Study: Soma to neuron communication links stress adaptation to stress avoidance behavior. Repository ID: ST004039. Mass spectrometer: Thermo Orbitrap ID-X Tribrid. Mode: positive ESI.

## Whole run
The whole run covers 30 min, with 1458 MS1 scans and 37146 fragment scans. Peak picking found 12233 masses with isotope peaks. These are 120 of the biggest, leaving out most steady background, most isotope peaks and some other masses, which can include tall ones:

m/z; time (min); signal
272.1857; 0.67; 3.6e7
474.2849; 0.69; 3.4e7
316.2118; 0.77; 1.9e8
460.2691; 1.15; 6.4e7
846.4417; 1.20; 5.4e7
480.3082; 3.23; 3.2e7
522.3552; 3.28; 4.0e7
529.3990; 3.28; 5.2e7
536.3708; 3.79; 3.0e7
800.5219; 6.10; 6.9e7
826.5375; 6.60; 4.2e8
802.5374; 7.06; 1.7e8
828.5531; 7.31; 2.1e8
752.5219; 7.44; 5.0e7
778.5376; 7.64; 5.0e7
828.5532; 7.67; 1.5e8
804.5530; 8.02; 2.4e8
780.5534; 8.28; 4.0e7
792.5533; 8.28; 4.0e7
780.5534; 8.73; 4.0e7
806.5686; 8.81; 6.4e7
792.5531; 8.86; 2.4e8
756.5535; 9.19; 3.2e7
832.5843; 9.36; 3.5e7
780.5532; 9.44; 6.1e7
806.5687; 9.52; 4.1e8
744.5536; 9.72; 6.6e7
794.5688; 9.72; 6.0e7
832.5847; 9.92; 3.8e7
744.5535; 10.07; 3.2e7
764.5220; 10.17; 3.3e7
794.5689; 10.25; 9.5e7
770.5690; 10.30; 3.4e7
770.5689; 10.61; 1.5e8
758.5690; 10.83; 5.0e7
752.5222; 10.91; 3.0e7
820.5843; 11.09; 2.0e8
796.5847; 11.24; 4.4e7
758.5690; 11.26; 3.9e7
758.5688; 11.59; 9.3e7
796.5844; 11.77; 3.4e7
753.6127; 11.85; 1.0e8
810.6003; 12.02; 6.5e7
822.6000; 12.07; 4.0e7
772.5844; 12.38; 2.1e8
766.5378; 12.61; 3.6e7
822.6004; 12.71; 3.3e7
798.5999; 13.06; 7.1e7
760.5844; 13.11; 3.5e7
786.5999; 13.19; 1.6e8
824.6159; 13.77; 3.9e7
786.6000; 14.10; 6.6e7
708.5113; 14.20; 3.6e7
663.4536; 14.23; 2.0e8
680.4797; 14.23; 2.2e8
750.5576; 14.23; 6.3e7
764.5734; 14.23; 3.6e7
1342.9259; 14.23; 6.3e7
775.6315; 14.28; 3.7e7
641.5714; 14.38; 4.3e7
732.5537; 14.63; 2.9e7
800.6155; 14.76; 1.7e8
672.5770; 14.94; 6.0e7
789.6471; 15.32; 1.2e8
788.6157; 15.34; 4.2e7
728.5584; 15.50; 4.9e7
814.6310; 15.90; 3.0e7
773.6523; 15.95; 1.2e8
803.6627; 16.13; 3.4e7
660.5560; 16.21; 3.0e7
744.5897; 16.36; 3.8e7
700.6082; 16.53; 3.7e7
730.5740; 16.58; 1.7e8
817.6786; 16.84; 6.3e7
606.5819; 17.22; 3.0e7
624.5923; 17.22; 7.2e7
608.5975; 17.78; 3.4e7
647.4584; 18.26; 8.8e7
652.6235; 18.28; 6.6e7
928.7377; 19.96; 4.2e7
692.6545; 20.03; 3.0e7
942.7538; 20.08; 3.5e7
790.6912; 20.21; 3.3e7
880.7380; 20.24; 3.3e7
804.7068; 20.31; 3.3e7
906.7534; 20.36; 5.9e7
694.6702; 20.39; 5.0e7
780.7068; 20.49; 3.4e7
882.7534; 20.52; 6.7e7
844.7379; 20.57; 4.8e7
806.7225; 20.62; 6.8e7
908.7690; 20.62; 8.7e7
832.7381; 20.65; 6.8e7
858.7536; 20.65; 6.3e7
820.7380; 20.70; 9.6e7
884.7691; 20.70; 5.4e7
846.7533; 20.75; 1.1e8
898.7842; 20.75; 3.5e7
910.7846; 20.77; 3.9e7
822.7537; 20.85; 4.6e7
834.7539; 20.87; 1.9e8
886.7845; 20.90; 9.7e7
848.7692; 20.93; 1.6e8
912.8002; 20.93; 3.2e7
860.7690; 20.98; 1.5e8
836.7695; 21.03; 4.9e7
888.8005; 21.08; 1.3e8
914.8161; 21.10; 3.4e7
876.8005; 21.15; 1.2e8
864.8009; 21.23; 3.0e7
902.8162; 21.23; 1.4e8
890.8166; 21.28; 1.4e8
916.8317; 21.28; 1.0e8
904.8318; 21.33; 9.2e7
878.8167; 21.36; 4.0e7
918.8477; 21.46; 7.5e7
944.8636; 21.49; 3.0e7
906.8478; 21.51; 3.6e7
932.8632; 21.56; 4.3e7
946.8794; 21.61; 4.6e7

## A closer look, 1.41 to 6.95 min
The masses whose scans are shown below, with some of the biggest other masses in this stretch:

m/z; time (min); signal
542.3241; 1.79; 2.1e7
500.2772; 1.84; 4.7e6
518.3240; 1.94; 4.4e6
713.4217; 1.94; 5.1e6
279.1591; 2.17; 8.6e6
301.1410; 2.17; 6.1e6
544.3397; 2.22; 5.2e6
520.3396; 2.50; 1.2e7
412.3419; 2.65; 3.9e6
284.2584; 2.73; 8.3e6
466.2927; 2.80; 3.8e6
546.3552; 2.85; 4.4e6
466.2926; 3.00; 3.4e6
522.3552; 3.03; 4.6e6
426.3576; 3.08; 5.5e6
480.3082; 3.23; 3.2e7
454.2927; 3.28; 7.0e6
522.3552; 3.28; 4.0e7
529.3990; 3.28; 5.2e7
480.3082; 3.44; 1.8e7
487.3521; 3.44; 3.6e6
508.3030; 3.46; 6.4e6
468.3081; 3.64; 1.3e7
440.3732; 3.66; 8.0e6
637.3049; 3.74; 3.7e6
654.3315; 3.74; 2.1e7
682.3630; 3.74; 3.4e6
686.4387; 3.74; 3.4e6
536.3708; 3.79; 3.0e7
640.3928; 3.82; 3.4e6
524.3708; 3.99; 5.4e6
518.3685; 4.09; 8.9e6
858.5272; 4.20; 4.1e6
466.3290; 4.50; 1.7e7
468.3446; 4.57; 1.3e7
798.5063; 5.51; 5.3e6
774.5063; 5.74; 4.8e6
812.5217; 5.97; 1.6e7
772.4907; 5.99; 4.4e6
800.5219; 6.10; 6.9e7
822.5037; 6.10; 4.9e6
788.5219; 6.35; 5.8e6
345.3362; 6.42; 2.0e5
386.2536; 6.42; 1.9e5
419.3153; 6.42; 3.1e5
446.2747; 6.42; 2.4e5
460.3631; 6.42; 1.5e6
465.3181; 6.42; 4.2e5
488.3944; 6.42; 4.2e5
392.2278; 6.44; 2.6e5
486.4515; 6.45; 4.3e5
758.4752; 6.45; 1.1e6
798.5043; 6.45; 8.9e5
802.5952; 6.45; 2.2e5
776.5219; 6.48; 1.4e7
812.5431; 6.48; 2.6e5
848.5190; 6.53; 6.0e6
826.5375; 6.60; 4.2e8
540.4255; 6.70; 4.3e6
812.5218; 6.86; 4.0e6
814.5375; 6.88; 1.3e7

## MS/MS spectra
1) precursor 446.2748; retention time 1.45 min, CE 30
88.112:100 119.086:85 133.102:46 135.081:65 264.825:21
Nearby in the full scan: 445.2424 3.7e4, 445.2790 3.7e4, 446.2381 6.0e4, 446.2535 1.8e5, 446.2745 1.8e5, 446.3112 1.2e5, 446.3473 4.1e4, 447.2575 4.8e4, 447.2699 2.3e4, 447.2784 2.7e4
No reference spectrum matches. No confident formula. By mass alone: 119.086 C9H11+, 88.112 C5H14N+. The spectrum may be mixed.

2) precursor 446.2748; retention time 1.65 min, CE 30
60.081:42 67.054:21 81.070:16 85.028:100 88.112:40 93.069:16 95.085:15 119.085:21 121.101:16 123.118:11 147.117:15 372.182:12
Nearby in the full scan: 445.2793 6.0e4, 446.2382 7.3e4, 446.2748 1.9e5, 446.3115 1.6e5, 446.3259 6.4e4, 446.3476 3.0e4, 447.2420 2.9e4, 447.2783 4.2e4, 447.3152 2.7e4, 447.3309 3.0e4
Ion C22H40NO8+, likely [M+H]+ of C22H39NO8; structure open. Confidence 0.88. The spectrum may be mixed.
Peak assignments: 147.117: C11H15+; 121.101: C9H13+; 119.085: C9H11+; 95.085: C7H11+; 93.069: C7H9+; 88.112: C5H14N+; 85.028: C4H5O2+; 81.070: C6H9+; 67.054: C5H7+; 60.081: C3H10N+

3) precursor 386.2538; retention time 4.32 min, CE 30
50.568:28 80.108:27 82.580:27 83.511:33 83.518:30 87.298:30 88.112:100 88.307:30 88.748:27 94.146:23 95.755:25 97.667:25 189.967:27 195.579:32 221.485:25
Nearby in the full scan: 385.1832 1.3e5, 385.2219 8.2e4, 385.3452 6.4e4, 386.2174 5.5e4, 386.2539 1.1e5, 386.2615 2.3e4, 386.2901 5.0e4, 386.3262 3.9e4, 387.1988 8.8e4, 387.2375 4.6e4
Tentative composition C20H36NO6+. A better scan would help confirm this. Some main peaks are unassigned, so the spectrum may be mixed. The spectrum may be mixed.

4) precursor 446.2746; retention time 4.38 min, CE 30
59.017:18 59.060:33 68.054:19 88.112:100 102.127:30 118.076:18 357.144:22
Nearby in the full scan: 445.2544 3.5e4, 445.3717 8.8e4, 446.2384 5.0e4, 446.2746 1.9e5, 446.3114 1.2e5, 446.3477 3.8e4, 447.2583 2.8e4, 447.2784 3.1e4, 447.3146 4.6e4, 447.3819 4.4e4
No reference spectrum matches. No confident formula. By mass alone: 102.127 C6H16N+, 88.112 C5H14N+, 59.060 C2H7N2+. The spectrum may be mixed.

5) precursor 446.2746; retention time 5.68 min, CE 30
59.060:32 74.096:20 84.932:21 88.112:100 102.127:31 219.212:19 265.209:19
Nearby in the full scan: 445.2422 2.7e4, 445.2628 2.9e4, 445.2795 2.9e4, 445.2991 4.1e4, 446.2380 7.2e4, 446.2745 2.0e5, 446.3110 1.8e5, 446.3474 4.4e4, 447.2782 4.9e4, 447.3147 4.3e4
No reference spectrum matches. No confident formula. By mass alone: 102.127 C6H16N+, 88.112 C5H14N+, 74.096 C4H12N+, 59.060 C2H7N2+. The spectrum may be mixed.

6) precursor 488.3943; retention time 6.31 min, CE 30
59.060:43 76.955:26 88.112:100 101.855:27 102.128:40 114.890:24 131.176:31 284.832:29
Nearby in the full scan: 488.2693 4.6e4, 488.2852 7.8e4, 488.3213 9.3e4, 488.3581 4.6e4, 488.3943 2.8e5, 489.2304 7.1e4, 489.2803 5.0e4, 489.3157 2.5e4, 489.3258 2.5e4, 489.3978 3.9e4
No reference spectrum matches. No confident formula. By mass alone: 102.128 C6H16N+, 88.112 C5H14N+, 59.060 C2H7N2+.

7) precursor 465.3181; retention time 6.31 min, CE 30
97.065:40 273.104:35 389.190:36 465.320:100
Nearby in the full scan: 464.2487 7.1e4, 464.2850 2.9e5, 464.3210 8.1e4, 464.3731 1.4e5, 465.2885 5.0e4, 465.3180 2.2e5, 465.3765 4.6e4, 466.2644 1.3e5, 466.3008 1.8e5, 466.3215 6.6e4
Tentative composition C25H46NaO6+. A better scan would help confirm this.

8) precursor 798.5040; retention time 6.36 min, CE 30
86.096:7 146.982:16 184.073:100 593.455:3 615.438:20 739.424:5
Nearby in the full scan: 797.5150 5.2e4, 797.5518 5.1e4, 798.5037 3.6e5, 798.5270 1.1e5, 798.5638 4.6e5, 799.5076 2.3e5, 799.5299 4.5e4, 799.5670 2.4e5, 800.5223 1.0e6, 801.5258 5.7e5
Composition C44H74NNaO8P+; not identified further. Confidence 0.97. Class: Glycerophospholipids.
Peak assignments: 146.982: C2H5NaO4P+; 86.096: C5H12N+

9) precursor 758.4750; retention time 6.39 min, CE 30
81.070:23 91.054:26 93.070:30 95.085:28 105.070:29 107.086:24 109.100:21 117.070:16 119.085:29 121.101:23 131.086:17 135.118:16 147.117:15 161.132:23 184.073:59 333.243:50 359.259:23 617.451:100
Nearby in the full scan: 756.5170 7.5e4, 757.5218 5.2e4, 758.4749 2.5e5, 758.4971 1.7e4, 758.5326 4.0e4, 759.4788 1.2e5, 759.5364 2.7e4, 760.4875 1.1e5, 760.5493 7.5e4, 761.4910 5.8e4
Composition C43H69NO8P+; not identified further. Confidence 1.00. Class: Glycerophospholipids.
Peak assignments: 184.073: C5H15NO4P+; 161.132: C12H17+; 147.117: C11H15+; 131.086: C10H11+; 121.101: C9H13+; 119.085: C9H11+; 117.070: C9H9+; 109.100: C8H13+; 107.086: C8H11+; 105.070: C8H9+; 95.085: C7H11+; 93.070: C7H9+; 91.054: C7H7+; 81.070: C6H9+

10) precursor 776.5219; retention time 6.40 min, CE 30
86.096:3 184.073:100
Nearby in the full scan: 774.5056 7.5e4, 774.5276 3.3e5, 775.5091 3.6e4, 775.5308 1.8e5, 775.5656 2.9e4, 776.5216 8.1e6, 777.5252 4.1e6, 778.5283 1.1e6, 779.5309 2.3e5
Ion C44H75NO8P+, likely [M+H]+ of C44H74NO8P; structure open. Confidence 0.98.
Peak assignments: 184.073: C5H15NO4P+

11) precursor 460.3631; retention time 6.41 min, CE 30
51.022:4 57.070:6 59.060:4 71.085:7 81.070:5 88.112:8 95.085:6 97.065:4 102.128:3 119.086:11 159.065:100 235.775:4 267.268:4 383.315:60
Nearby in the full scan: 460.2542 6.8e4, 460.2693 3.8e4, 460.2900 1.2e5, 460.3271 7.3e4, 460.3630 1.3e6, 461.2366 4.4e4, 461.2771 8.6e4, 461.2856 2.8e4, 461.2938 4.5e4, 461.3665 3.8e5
Composition C25H50NO6+; not identified further. Confidence 0.99.
Peak assignments: 383.315: C23H43O4+ loss of C2H7NO2; 159.065: C7H11O4+; 119.086: C9H11+; 95.085: C7H11+; 81.070: C6H9+; 71.085: C5H11+; 57.070: C4H9+

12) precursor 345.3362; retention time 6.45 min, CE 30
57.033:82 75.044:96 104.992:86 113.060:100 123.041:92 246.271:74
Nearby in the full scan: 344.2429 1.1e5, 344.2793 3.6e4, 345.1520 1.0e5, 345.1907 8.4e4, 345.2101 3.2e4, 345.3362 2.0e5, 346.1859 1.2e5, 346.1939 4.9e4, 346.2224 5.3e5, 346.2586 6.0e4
Tentative composition C21H45O3+. The spectrum may be mixed.

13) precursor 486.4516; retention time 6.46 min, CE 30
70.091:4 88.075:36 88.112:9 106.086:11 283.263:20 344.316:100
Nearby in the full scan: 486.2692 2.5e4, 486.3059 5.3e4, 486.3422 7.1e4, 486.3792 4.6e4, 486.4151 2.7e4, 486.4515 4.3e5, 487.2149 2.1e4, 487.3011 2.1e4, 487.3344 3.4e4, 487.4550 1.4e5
Tentative composition C29H60NO4+. Confidence 0.51.
Peak assignments: 344.316: C20H42NO3+; 283.263: C18H35O2+; 106.086: C4H12NO2+; 88.112: C5H14N+; 88.075: C4H10NO+

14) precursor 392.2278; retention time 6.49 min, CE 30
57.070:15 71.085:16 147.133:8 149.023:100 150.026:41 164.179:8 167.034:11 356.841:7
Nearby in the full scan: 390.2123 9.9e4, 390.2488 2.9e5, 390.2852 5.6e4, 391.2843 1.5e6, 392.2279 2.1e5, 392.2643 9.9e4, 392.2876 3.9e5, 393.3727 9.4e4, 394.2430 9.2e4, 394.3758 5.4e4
Tentative composition C18H34NO8+. Another ion of the same compound would help confirm this. Confidence 0.60. The spectrum may be mixed.
Peak assignments: 167.034: C8H7O4+; 149.023: C8H5O3+; 71.085: C5H11+; 57.070: C4H9+

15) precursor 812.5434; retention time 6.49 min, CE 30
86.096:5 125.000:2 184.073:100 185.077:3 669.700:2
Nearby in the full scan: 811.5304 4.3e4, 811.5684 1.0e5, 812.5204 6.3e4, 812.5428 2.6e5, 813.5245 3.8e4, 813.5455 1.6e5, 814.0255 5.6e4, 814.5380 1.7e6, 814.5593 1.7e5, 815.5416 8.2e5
Composition C44H79NO10P+; not identified further. Confidence 0.97.
Peak assignments: 184.073: C5H15NO4P+; 86.096: C5H12N+

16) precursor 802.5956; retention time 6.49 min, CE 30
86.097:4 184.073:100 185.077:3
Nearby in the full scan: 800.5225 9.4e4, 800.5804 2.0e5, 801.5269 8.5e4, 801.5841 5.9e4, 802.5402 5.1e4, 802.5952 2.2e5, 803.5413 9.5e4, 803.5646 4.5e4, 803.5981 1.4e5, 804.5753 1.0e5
Lipid PC 36:2;O (C44H84NO9P, [M+H]+); chains and positions are not fixed. Confidence 0.93.
Peak assignments: 184.073: C5H15NO4P+

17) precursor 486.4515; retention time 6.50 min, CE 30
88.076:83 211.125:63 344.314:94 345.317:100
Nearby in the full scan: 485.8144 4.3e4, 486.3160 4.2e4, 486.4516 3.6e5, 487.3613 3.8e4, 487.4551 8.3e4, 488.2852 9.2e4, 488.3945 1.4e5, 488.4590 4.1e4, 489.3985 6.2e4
Tentative composition C29H60NO4+.

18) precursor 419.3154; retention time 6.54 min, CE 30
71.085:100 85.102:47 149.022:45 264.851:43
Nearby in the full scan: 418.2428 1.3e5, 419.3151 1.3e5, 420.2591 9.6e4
Ion C26H43O4+, likely [M+H]+ of C26H42O4; structure open. Confidence 0.90. Class: Benzene and substituted derivatives.
Ranked candidates for C26H42O4 [M+H]+: Maxacalcitol, C=C1C(=CC=C2CCCC3(C)C2CCC3C(C)OCCC(C)(C)O)CC(O)CC1O: 0.32; Diisononyl phthalate, CC(C)CCCCCCOC(=O)c1ccccc1C(=O)OCCCCCCC(C)C: 0.09; Bis(3,5,5-trimethylhexyl) phthalate, CC(CCOC(=O)c1ccccc1C(=O)OCCC(C)CC(C)(C)C)CC(C)(C)C: 0.03; something else: 0.56
Peak assignments: 149.022: C8H5O3+; 85.102: C6H13+; 71.085: C5H11+

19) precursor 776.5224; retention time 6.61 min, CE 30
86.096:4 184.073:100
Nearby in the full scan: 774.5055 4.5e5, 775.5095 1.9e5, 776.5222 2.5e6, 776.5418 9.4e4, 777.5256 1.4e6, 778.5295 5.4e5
Ion C44H75NO8P+, likely [M+H]+ of C44H74NO8P; structure open. Confidence 0.98.
Peak assignments: 184.073: C5H15NO4P+

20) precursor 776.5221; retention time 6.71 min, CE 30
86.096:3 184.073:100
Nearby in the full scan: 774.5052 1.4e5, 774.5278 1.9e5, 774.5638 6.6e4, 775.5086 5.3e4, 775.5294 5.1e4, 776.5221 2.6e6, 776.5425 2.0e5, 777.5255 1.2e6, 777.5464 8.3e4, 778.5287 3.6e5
Ion C44H75NO8P+, likely [M+H]+ of C44H74NO8P; structure open. Confidence 0.98.
Peak assignments: 184.073: C5H15NO4P+

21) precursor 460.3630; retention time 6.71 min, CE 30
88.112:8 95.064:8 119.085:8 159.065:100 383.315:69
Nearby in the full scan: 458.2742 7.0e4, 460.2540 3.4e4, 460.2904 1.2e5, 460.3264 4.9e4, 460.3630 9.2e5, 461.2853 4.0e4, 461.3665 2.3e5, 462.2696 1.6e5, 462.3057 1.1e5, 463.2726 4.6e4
Composition C25H50NO6+; not identified further. Confidence 0.99.
Peak assignments: 383.315: C23H43O4+ loss of C2H7NO2; 159.065: C7H11O4+; 119.085: C9H11+

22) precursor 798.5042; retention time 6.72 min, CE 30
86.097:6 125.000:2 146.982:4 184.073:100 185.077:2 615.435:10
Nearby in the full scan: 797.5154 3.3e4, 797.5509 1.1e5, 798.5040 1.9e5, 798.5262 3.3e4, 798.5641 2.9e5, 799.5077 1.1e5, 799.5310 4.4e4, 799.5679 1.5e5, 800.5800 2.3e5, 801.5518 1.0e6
This mass peaks at the same time as that of scan 10, and together they fit one molecule, C44H74NO8P, as [M+H]+ there and [M+Na]+ here. The ion is then C44H74NNaO8P+.
Peak assignments: 615.435: C32H65NaO7P+; 146.982: C2H5NaO4P+; 86.097: C5H12N+

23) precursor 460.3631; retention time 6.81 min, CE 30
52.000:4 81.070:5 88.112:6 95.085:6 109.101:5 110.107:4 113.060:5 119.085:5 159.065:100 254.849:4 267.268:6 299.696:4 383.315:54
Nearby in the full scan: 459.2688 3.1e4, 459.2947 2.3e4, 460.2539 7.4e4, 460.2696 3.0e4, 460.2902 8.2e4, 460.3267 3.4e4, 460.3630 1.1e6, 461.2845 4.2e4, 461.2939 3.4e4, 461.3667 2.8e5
Composition C25H50NO6+; not identified further. Confidence 0.99.
Peak assignments: 383.315: C23H43O4+ loss of C2H7NO2; 267.268: C18H35O+; 159.065: C7H11O4+; 119.085: C9H11+; 113.060: C6H9O2+; 109.101: C8H13+; 95.085: C7H11+; 81.070: C6H9+

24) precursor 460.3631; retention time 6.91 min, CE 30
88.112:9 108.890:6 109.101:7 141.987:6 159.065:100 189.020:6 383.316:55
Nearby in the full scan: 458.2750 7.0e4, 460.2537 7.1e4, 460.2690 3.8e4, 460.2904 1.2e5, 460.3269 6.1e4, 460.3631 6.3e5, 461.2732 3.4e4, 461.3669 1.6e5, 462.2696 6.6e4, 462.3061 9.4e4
Composition C25H50NO6+; not identified further. Confidence 1.00.
Peak assignments: 383.316: C23H43O4+ loss of C2H7NO2; 159.065: C7H11O4+; 109.101: C8H13+

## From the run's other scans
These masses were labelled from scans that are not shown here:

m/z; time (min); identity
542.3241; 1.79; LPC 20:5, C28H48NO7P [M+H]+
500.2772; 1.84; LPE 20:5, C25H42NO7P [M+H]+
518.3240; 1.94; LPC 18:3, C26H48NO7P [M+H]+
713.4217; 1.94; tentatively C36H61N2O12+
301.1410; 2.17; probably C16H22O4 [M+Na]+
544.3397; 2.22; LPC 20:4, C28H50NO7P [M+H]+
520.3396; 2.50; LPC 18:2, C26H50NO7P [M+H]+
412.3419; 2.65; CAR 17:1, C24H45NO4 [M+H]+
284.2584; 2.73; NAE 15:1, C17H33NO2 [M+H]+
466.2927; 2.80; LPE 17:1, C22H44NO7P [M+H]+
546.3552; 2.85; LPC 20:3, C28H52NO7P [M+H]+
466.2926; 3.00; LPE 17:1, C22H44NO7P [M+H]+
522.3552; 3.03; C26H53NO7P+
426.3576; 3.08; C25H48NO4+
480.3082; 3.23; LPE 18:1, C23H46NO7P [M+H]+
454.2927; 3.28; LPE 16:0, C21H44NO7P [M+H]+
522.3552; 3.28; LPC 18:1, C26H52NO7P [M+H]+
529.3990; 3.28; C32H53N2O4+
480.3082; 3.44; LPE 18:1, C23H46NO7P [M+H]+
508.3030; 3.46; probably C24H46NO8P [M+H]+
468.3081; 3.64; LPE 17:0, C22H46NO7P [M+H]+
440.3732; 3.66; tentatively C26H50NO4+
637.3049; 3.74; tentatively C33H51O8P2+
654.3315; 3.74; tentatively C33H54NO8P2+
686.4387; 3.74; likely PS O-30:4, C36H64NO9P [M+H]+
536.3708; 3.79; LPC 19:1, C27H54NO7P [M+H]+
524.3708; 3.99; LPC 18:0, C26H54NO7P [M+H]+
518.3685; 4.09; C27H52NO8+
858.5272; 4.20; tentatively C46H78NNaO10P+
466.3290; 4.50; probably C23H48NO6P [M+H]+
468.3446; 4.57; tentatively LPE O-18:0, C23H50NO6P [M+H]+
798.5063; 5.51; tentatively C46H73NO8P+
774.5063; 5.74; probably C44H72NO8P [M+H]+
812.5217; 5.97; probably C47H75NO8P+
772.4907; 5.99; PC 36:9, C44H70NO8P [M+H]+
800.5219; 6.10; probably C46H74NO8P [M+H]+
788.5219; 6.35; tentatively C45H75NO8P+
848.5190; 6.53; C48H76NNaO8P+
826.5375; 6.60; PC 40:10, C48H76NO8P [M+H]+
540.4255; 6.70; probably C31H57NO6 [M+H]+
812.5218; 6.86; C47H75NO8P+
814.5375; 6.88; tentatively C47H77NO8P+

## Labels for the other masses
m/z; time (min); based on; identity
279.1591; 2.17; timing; probably [M+H]+ of the molecule that gives 301.1410 (C16H22O4)
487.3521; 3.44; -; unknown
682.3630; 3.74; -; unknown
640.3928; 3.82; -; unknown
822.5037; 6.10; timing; probably [M+Na]+ of the molecule that gives 800.5219 (C46H74NO8P)
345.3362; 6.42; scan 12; tentatively C21H45O3+ (the spectrum may be mixed)
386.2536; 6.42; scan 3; tentatively C20H36NO6+ (the spectrum may be mixed)
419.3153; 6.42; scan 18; probably C26H42O4 [M+H]+
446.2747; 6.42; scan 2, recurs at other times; probably C22H39NO8 [M+H]+ (the spectrum may be mixed) (perhaps background, or a peak's tail)
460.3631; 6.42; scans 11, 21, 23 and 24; C25H50NO6+
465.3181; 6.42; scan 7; tentatively C25H46NaO6+
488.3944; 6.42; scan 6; unknown
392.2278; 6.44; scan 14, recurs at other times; tentatively C18H34NO8+ (the spectrum may be mixed) (perhaps background, or a peak's tail)
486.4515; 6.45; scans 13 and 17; tentatively C29H60NO4+
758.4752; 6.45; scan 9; C43H69NO8P+
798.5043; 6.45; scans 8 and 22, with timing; probably [M+Na]+ of the molecule that gives 776.5219 (C44H74NO8P)
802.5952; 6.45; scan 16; PC 36:2;O, C44H84NO9P [M+H]+
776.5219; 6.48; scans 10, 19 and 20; probably C44H74NO8P [M+H]+
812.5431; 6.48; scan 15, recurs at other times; C44H79NO10P+ (perhaps background, or a peak's tail)

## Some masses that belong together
- At 2.17 min, 2 masses probably come from one molecule, C16H22O4: 301.1410 [M+Na]+ and 279.1591 [M+H]+.
- At 6.10 min, 2 masses probably come from one molecule, C46H74NO8P: 800.5219 [M+H]+ and 822.5037 [M+Na]+.
- At 6.48 min, 2 masses probably come from one molecule, C44H74NO8P: 776.5219 [M+H]+ and 798.5043 [M+Na]+.